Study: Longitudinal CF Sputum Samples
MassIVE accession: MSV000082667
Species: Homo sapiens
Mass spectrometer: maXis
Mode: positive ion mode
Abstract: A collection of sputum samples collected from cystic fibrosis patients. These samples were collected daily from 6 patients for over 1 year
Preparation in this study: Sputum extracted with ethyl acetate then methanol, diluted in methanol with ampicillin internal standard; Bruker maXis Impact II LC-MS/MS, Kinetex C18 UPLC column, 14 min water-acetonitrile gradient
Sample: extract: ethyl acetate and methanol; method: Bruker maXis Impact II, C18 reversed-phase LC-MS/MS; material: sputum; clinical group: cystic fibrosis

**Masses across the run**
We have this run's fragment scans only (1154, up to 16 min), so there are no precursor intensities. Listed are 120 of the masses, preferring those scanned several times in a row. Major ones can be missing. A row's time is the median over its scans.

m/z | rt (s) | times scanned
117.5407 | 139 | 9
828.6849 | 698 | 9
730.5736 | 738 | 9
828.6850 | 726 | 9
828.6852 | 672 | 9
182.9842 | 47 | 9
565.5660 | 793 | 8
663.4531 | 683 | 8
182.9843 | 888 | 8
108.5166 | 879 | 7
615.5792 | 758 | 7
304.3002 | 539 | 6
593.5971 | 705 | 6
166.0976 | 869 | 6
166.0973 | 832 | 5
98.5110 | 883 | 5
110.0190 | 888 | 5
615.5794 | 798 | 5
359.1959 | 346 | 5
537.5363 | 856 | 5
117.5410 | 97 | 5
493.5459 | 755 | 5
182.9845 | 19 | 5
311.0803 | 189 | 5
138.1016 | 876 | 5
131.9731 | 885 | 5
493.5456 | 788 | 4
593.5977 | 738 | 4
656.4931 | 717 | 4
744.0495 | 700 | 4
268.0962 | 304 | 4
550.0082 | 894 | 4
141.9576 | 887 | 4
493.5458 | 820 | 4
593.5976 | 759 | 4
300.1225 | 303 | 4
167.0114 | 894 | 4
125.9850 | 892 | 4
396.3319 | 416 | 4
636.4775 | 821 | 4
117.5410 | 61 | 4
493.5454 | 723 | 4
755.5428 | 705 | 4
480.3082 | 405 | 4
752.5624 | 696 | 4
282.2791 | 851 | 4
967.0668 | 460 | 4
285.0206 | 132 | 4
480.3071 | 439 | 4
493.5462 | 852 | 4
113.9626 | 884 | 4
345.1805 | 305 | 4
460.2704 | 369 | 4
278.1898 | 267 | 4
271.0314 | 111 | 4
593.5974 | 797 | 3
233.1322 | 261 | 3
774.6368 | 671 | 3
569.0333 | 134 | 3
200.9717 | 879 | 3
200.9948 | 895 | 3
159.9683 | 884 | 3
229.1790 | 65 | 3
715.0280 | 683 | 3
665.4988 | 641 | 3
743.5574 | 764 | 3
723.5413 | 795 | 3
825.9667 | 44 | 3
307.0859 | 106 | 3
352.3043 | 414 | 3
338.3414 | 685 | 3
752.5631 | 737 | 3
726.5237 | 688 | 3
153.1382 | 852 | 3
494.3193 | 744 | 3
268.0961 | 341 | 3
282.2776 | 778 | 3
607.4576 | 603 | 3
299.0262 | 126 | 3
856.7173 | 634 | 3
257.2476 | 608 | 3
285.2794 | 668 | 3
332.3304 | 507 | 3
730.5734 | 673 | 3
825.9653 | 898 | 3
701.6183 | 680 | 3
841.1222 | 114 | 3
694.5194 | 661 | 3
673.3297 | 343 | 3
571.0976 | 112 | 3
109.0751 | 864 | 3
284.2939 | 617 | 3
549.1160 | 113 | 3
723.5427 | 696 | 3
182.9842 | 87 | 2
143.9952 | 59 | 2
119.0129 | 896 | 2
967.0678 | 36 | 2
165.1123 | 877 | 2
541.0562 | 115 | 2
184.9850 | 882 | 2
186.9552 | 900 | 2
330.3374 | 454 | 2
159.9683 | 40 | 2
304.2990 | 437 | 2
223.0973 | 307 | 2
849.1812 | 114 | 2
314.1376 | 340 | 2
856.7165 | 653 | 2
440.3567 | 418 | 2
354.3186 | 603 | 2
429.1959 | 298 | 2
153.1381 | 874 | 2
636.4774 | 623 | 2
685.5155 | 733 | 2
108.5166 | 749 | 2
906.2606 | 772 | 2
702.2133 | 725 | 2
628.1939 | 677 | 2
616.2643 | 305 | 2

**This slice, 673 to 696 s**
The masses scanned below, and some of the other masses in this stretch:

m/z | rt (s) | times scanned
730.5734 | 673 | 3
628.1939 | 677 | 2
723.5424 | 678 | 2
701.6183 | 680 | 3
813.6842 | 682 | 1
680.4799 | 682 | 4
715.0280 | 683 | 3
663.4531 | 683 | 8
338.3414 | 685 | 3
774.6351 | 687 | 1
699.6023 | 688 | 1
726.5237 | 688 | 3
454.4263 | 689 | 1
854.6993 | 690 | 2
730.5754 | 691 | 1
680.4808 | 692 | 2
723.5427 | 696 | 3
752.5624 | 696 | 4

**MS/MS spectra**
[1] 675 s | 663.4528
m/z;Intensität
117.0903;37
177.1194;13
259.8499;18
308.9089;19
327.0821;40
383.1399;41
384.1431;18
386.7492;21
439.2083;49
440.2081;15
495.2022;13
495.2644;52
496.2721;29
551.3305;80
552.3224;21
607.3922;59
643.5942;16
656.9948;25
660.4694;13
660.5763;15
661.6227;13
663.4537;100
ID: Tentatively Tris(2,4-di-tert-butylphenyl)phosphate, CC(C)(C)c1ccc(OP(=O)(Oc2ccc(C(C)(C)C)cc2C(C)(C)C)Oc2ccc(C(C)(C)C)cc2C(C)(C)C)c(C(C)(C)C)c1 or a related isomer (C42H63O4P, [M+H]+).

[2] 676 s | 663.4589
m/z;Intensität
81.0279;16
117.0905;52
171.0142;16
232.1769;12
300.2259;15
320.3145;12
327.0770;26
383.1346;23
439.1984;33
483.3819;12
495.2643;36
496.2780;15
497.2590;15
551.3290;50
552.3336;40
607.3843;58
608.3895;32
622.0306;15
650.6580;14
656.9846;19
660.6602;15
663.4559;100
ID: The ion is C42H64O4P+. This scan alone may not settle the call.

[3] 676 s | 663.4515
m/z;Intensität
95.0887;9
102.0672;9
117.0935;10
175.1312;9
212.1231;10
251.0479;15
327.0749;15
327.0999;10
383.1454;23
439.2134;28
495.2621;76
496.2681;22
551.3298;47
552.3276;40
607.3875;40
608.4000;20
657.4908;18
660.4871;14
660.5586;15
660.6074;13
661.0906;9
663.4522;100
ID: [M+H]+ of C42H63O4P; best candidate, uncertain: Tris(2,4-di-tert-butylphenyl)phosphate, CC(C)(C)c1ccc(OP(=O)(Oc2ccc(C(C)(C)C)cc2C(C)(C)C)Oc2ccc(C(C)(C)C)cc2C(C)(C)C)c(C(C)(C)C)c1.

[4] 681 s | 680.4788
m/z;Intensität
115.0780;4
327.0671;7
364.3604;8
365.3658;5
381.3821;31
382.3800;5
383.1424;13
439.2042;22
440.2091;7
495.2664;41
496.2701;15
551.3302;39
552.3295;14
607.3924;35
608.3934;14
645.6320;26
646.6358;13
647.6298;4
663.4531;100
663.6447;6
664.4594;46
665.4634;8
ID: [M+NH4]+ of C42H63O4P; best candidate, uncertain: Tris(2,4-di-tert-butylphenyl)phosphate, CC(C)(C)c1ccc(OP(=O)(Oc2ccc(C(C)(C)C)cc2C(C)(C)C)Oc2ccc(C(C)(C)C)cc2C(C)(C)C)c(C(C)(C)C)c1. Likely class: Organic phosphoric acids and derivatives.
Annotated peaks:
  383.1424 C22H24O4P+
  439.2042 C26H32O4P+
  495.2664 C30H40O4P+
  551.3302 C34H48O4P+
  607.3924 C38H56O4P+
  663.4531 C42H64O4P+
Chance of each structure for C42H63O4P [M+NH4]+:
  Tris(2,4-di-tert-butylphenyl)phosphate, CC(C)(C)c1ccc(OP(=O)(Oc2ccc(C(C)(C)C)cc2C(C)(C)C)Oc2ccc(C(C)(C)C)cc2C(C)(C)C)c(C(C)(C)C)c1: 0.53
  something else: 0.47

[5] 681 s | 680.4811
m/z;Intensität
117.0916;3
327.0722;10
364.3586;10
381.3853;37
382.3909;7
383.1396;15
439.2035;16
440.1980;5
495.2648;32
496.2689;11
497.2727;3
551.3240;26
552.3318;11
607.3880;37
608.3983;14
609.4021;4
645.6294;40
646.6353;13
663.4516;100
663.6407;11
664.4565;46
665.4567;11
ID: [M+NH4]+ of C42H63O4P; best candidate, uncertain: Tris(2,4-di-tert-butylphenyl)phosphate, CC(C)(C)c1ccc(OP(=O)(Oc2ccc(C(C)(C)C)cc2C(C)(C)C)Oc2ccc(C(C)(C)C)cc2C(C)(C)C)c(C(C)(C)C)c1.
Annotated peaks:
  364.3586 C24H46NO+
  383.1396 C22H24O4P+
  439.2035 C26H32O4P+
  440.1980 C25H31NO4P+
  495.2648 C30H40O4P+
  551.3240 C34H48O4P+
  607.3880 C38H56O4P+
  663.4516 C42H64O4P+
Chance of each structure for C42H63O4P [M+NH4]+:
  Tris(2,4-di-tert-butylphenyl)phosphate, CC(C)(C)c1ccc(OP(=O)(Oc2ccc(C(C)(C)C)cc2C(C)(C)C)Oc2ccc(C(C)(C)C)cc2C(C)(C)C)c(C(C)(C)C)c1: 0.61
  something else: 0.39

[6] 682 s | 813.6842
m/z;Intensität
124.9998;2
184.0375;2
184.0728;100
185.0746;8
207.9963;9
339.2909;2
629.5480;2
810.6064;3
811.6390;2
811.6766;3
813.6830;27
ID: Fragments are those of a sphingomyelin. Mass fits SM 42:2;O2, C47H93N2O6P, as [M+H]+. Only the total of carbons and double bonds is known.
Annotated peaks:
  184.0728 C5H15NO4P+
  813.6830 precursor

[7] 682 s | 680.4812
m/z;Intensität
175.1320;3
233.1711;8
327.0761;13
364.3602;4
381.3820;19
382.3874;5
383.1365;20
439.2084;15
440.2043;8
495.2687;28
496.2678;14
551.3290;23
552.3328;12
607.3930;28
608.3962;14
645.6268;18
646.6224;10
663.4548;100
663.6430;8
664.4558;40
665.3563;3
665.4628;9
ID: Likely Tris(2,4-di-tert-butylphenyl)phosphate, CC(C)(C)c1ccc(OP(=O)(Oc2ccc(C(C)(C)C)cc2C(C)(C)C)Oc2ccc(C(C)(C)C)cc2C(C)(C)C)c(C(C)(C)C)c1 or a close isomer (C42H63O4P, [M+NH4]+). Likely class: Organic phosphoric acids and derivatives.
Annotated peaks:
  327.0761 C18H16O4P+
  383.1365 C22H24O4P+
  495.2687 C30H40O4P+
  551.3290 C34H48O4P+
  607.3930 C38H56O4P+
  663.4548 C42H64O4P+
Chance of each structure for C42H63O4P [M+NH4]+:
  Tris(2,4-di-tert-butylphenyl)phosphate, CC(C)(C)c1ccc(OP(=O)(Oc2ccc(C(C)(C)C)cc2C(C)(C)C)Oc2ccc(C(C)(C)C)cc2C(C)(C)C)c(C(C)(C)C)c1: 0.40
  something else: 0.60

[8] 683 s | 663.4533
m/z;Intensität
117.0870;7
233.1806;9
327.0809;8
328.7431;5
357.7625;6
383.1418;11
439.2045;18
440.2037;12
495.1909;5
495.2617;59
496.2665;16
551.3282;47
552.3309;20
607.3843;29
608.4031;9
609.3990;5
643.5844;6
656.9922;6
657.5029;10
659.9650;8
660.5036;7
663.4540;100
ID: [M+H]+ of C42H63O4P; best candidate, uncertain: Tris(2,4-di-tert-butylphenyl)phosphate, CC(C)(C)c1ccc(OP(=O)(Oc2ccc(C(C)(C)C)cc2C(C)(C)C)Oc2ccc(C(C)(C)C)cc2C(C)(C)C)c(C(C)(C)C)c1. Likely class: Organic phosphoric acids and derivatives.
Annotated peaks:
  383.1418 C22H24O4P+
  439.2045 C26H32O4P+
  495.2617 C30H40O4P+
  551.3282 C34H48O4P+
  607.3843 C38H56O4P+
  663.4540 precursor
Chance of each structure for C42H63O4P [M+H]+:
  Tris(2,4-di-tert-butylphenyl)phosphate, CC(C)(C)c1ccc(OP(=O)(Oc2ccc(C(C)(C)C)cc2C(C)(C)C)Oc2ccc(C(C)(C)C)cc2C(C)(C)C)c(C(C)(C)C)c1: 0.63
  tris(2,6-ditert-butylphenyl) phosphate, CC(C)(C)c1cccc(C(C)(C)C)c1OP(=O)(Oc1c(C(C)(C)C)cccc1C(C)(C)C)Oc1c(C(C)(C)C)cccc1C(C)(C)C: 0.05
  tris(2,5-ditert-butylphenyl) phosphate, CC(C)(C)c1ccc(C(C)(C)C)c(OP(=O)(Oc2cc(C(C)(C)C)ccc2C(C)(C)C)Oc2cc(C(C)(C)C)ccc2C(C)(C)C)c1: 0.04
  something else: 0.28

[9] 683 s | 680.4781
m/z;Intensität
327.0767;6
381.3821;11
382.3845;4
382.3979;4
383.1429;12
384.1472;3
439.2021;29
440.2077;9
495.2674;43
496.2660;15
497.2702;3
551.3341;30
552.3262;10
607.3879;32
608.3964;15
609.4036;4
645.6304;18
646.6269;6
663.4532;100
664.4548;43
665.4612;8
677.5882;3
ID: Likely Tris(2,4-di-tert-butylphenyl)phosphate, CC(C)(C)c1ccc(OP(=O)(Oc2ccc(C(C)(C)C)cc2C(C)(C)C)Oc2ccc(C(C)(C)C)cc2C(C)(C)C)c(C(C)(C)C)c1 or a close isomer (C42H63O4P, [M+NH4]+).
Annotated peaks:
  383.1429 C22H24O4P+
  439.2021 C26H32O4P+
  495.2674 C30H40O4P+
  552.3262 C33H47NO4P+
  607.3879 C38H56O4P+
  609.4036 C38H58O4P+
  663.4532 C42H64O4P+
Chance of each structure for C42H63O4P [M+NH4]+:
  Tris(2,4-di-tert-butylphenyl)phosphate, CC(C)(C)c1ccc(OP(=O)(Oc2ccc(C(C)(C)C)cc2C(C)(C)C)Oc2ccc(C(C)(C)C)cc2C(C)(C)C)c(C(C)(C)C)c1: 0.41
  something else: 0.59

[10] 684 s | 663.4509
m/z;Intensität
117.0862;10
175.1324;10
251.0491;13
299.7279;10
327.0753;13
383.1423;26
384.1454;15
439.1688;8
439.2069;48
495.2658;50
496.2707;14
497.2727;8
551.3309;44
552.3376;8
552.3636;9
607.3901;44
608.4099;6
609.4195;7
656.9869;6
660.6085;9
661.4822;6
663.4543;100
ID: Likely Tris(2,4-di-tert-butylphenyl)phosphate, CC(C)(C)c1ccc(OP(=O)(Oc2ccc(C(C)(C)C)cc2C(C)(C)C)Oc2ccc(C(C)(C)C)cc2C(C)(C)C)c(C(C)(C)C)c1 or a close isomer (C42H63O4P, [M+H]+).
Annotated peaks:
  327.0753 C18H16O4P+
  383.1423 C22H24O4P+
  495.2658 C30H40O4P+
  551.3309 C34H48O4P+
  607.3901 C38H56O4P+
  663.4543 precursor
Chance of each structure for C42H63O4P [M+H]+:
  Tris(2,4-di-tert-butylphenyl)phosphate, CC(C)(C)c1ccc(OP(=O)(Oc2ccc(C(C)(C)C)cc2C(C)(C)C)Oc2ccc(C(C)(C)C)cc2C(C)(C)C)c(C(C)(C)C)c1: 0.50
  tris(3,4-ditert-butylphenyl) phosphate, CC(C)(C)c1ccc(OP(=O)(Oc2ccc(C(C)(C)C)c(C(C)(C)C)c2)Oc2ccc(C(C)(C)C)c(C(C)(C)C)c2)cc1C(C)(C)C: 0.04
  tris(2,3-ditert-butylphenyl) phosphate, CC(C)(C)c1cccc(OP(=O)(Oc2cccc(C(C)(C)C)c2C(C)(C)C)Oc2cccc(C(C)(C)C)c2C(C)(C)C)c1C(C)(C)C: 0.03
  something else: 0.43

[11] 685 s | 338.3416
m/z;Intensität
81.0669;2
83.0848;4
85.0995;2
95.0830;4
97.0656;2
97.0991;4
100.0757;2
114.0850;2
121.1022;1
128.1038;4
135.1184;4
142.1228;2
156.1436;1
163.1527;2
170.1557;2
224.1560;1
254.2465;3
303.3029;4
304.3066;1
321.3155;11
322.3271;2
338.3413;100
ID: Probably FA 22:1 amide, C22H43NO, as [M+H]+.
Annotated peaks:
  83.0848 C6H11+
  85.0995 C6H13+
  97.0656 C6H9O+
  100.0757 C5H10NO+
  121.1022 C9H13+
  142.1228 C8H16NO+
  254.2465 C16H32NO+
  303.3029 C22H39+
  321.3155 C22H41O+
  338.3413 precursor

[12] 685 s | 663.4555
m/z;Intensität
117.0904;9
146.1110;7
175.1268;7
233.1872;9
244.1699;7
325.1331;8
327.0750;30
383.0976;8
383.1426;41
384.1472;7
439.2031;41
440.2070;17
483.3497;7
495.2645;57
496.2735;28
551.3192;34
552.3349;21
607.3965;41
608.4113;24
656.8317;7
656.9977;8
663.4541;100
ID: [M+H]+ of C42H63O4P; best candidate, uncertain: Tris(2,4-di-tert-butylphenyl)phosphate, CC(C)(C)c1ccc(OP(=O)(Oc2ccc(C(C)(C)C)cc2C(C)(C)C)Oc2ccc(C(C)(C)C)cc2C(C)(C)C)c(C(C)(C)C)c1.
Annotated peaks:
  233.1872 C16H25O+
  327.0750 C18H16O4P+
  383.1426 C22H24O4P+
  439.2031 C26H32O4P+
  495.2645 C30H40O4P+
  663.4541 precursor
Chance of each structure for C42H63O4P [M+H]+:
  Tris(2,4-di-tert-butylphenyl)phosphate, CC(C)(C)c1ccc(OP(=O)(Oc2ccc(C(C)(C)C)cc2C(C)(C)C)Oc2ccc(C(C)(C)C)cc2C(C)(C)C)c(C(C)(C)C)c1: 0.63
  tris(2,6-ditert-butylphenyl) phosphate, CC(C)(C)c1cccc(C(C)(C)C)c1OP(=O)(Oc1c(C(C)(C)C)cccc1C(C)(C)C)Oc1c(C(C)(C)C)cccc1C(C)(C)C: 0.06
  something else: 0.31

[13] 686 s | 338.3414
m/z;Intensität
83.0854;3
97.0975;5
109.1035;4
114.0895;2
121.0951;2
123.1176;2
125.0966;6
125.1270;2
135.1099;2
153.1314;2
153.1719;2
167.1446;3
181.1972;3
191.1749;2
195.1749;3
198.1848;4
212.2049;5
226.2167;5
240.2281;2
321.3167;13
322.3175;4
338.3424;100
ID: A weak lead: FA 22:1 amide, C22H43NO, [M+H]+.

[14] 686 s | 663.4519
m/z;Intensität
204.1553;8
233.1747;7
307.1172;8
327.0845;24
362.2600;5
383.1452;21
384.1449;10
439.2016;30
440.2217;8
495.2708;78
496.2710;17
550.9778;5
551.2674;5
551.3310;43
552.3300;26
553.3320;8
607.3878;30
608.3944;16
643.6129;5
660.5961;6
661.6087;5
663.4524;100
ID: [M+H]+ of C42H63O4P, probably Tris(2,4-di-tert-butylphenyl)phosphate, CC(C)(C)c1ccc(OP(=O)(Oc2ccc(C(C)(C)C)cc2C(C)(C)C)Oc2ccc(C(C)(C)C)cc2C(C)(C)C)c(C(C)(C)C)c1.
Annotated peaks:
  439.2016 C26H32O4P+
  551.3310 C34H48O4P+
  607.3878 C38H56O4P+
  663.4524 precursor
Chance of each structure for C42H63O4P [M+H]+:
  Tris(2,4-di-tert-butylphenyl)phosphate, CC(C)(C)c1ccc(OP(=O)(Oc2ccc(C(C)(C)C)cc2C(C)(C)C)Oc2ccc(C(C)(C)C)cc2C(C)(C)C)c(C(C)(C)C)c1: 0.78
  something else: 0.22

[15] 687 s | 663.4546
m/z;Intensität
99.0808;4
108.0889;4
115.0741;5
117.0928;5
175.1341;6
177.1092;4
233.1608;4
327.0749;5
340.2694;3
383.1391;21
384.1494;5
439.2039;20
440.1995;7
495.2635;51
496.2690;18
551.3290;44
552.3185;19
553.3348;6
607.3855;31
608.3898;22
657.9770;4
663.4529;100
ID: The ion is C42H64O4P+.
Annotated peaks:
  99.0808 C6H11O+
  327.0749 C18H16O4P+
  383.1391 C22H24O4P+
  439.2039 C26H32O4P+
  495.2635 C30H40O4P+
  551.3290 C34H48O4P+
  607.3855 C38H56O4P+
  663.4529 precursor

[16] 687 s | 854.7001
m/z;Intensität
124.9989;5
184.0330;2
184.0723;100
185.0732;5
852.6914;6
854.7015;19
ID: [M+H]+ of PC O-42:3, C50H96NO7P (rule-based lipid annotation).
Annotated peaks:
  124.9989 C2H6O4P+
  184.0723 C5H15NO4P+
  854.7015 precursor

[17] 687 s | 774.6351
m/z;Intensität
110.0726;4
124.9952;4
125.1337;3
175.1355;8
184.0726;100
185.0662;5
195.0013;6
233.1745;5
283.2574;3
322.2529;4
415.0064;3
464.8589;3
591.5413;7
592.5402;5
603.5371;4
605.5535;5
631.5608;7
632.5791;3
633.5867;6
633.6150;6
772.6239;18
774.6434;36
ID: Tentative composition C44H89NO7P+.
Annotated peaks:
  184.0726 C5H15NO4P+
  233.1745 C12H25O4+
  591.5413 C35H76O4P+
  605.5535 C39H73O4+
  633.6150 C42H81O3+
  774.6434 precursor

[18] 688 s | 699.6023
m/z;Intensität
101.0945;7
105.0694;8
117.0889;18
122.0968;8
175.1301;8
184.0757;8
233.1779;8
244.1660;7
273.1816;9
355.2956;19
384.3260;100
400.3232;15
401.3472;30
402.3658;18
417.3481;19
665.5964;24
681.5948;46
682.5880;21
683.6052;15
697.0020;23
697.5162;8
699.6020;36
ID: Precursor loses H2O to 681.5948. Low-mass fragments fit 122.0968 C8H12N+.

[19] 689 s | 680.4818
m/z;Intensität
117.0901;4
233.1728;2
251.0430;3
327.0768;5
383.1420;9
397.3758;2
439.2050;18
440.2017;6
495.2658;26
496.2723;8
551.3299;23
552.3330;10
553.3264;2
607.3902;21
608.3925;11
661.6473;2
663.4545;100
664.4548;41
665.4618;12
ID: Likely Tris(2,4-di-tert-butylphenyl)phosphate, CC(C)(C)c1ccc(OP(=O)(Oc2ccc(C(C)(C)C)cc2C(C)(C)C)Oc2ccc(C(C)(C)C)cc2C(C)(C)C)c(C(C)(C)C)c1 or a close isomer (C42H63O4P, [M+NH4]+).
Annotated peaks:
  383.1420 C22H24O4P+
  439.2050 C26H32O4P+
  495.2658 C30H40O4P+
  551.3299 C34H48O4P+
  607.3902 C38H56O4P+
  663.4545 C42H64O4P+
Chance of each structure for C42H63O4P [M+NH4]+:
  Tris(2,4-di-tert-butylphenyl)phosphate, CC(C)(C)c1ccc(OP(=O)(Oc2ccc(C(C)(C)C)cc2C(C)(C)C)Oc2ccc(C(C)(C)C)cc2C(C)(C)C)c(C(C)(C)C)c1: 0.41
  something else: 0.59

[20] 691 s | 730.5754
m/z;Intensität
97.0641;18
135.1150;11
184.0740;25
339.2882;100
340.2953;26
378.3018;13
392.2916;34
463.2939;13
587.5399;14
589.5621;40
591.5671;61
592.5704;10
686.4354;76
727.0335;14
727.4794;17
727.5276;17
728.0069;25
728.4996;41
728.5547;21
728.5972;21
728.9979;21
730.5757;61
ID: Tentative composition C41H81NO7P+.
Annotated peaks:
  97.0641 C6H9O+
  135.1150 C10H15+
  339.2882 C21H39O3+
  378.3018 C23H40NO3+
  587.5399 C39H71O3+
  589.5621 C36H78O3P+
  591.5671 C39H75O3+
  730.5757 precursor

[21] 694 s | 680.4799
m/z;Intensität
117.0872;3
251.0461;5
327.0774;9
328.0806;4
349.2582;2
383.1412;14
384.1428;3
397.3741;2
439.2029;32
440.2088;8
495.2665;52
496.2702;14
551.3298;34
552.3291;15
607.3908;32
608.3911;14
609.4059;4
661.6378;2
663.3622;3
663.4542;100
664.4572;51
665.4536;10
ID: Likely Tris(2,4-di-tert-butylphenyl)phosphate, CC(C)(C)c1ccc(OP(=O)(Oc2ccc(C(C)(C)C)cc2C(C)(C)C)Oc2ccc(C(C)(C)C)cc2C(C)(C)C)c(C(C)(C)C)c1 or a close isomer (C42H63O4P, [M+NH4]+).
Annotated peaks:
  251.0461 C12H12O4P+
  383.1412 C22H24O4P+
  439.2029 C26H32O4P+
  495.2665 C30H40O4P+
  551.3298 C34H48O4P+
  607.3908 C38H56O4P+
  663.4542 C42H64O4P+
Chance of each structure for C42H63O4P [M+NH4]+:
  Tris(2,4-di-tert-butylphenyl)phosphate, CC(C)(C)c1ccc(OP(=O)(Oc2ccc(C(C)(C)C)cc2C(C)(C)C)Oc2ccc(C(C)(C)C)cc2C(C)(C)C)c(C(C)(C)C)c1: 0.41
  something else: 0.59

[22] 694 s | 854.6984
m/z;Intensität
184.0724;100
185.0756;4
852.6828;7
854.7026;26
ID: Level 3: PC O-42:3 | C50H96NO7P | [M+H]+. Sum composition; the individual chains are not resolved.
Annotated peaks:
  184.0724 C5H15NO4P+
  854.7026 precursor

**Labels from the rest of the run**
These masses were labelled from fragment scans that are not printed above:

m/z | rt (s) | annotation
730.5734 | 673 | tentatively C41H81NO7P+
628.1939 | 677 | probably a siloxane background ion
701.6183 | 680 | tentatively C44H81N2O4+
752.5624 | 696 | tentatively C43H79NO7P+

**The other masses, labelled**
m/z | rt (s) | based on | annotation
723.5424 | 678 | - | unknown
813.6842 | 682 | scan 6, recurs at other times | SM 42:2;O2, C47H93N2O6P [M+H]+ (perhaps background, or a peak's tail)
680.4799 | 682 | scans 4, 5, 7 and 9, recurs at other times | likely Tris(2,4-di-tert-butylphenyl)phosphate or an isomer, C42H63O4P [M+NH4]+, usually a lab contaminant (perhaps background, or a peak's tail)
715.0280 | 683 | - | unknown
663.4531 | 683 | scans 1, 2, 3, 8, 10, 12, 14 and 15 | likely Tris(2,4-di-tert-butylphenyl)phosphate or an isomer, C42H63O4P [M+H]+, usually a lab contaminant
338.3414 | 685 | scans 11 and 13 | likely FA 22:1 amide, C22H43NO [M+H]+, usually a lab contaminant
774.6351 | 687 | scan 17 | tentatively C44H89NO7P+
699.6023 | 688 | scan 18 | unknown
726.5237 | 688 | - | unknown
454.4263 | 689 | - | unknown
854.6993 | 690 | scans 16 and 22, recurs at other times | PC O-42:3, C50H96NO7P [M+H]+ (perhaps background, or a peak's tail)
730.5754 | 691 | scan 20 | tentatively C41H81NO7P+
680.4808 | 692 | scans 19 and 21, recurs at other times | likely Tris(2,4-di-tert-butylphenyl)phosphate or an isomer, C42H63O4P [M+NH4]+, usually a lab contaminant (perhaps background, or a peak's tail)
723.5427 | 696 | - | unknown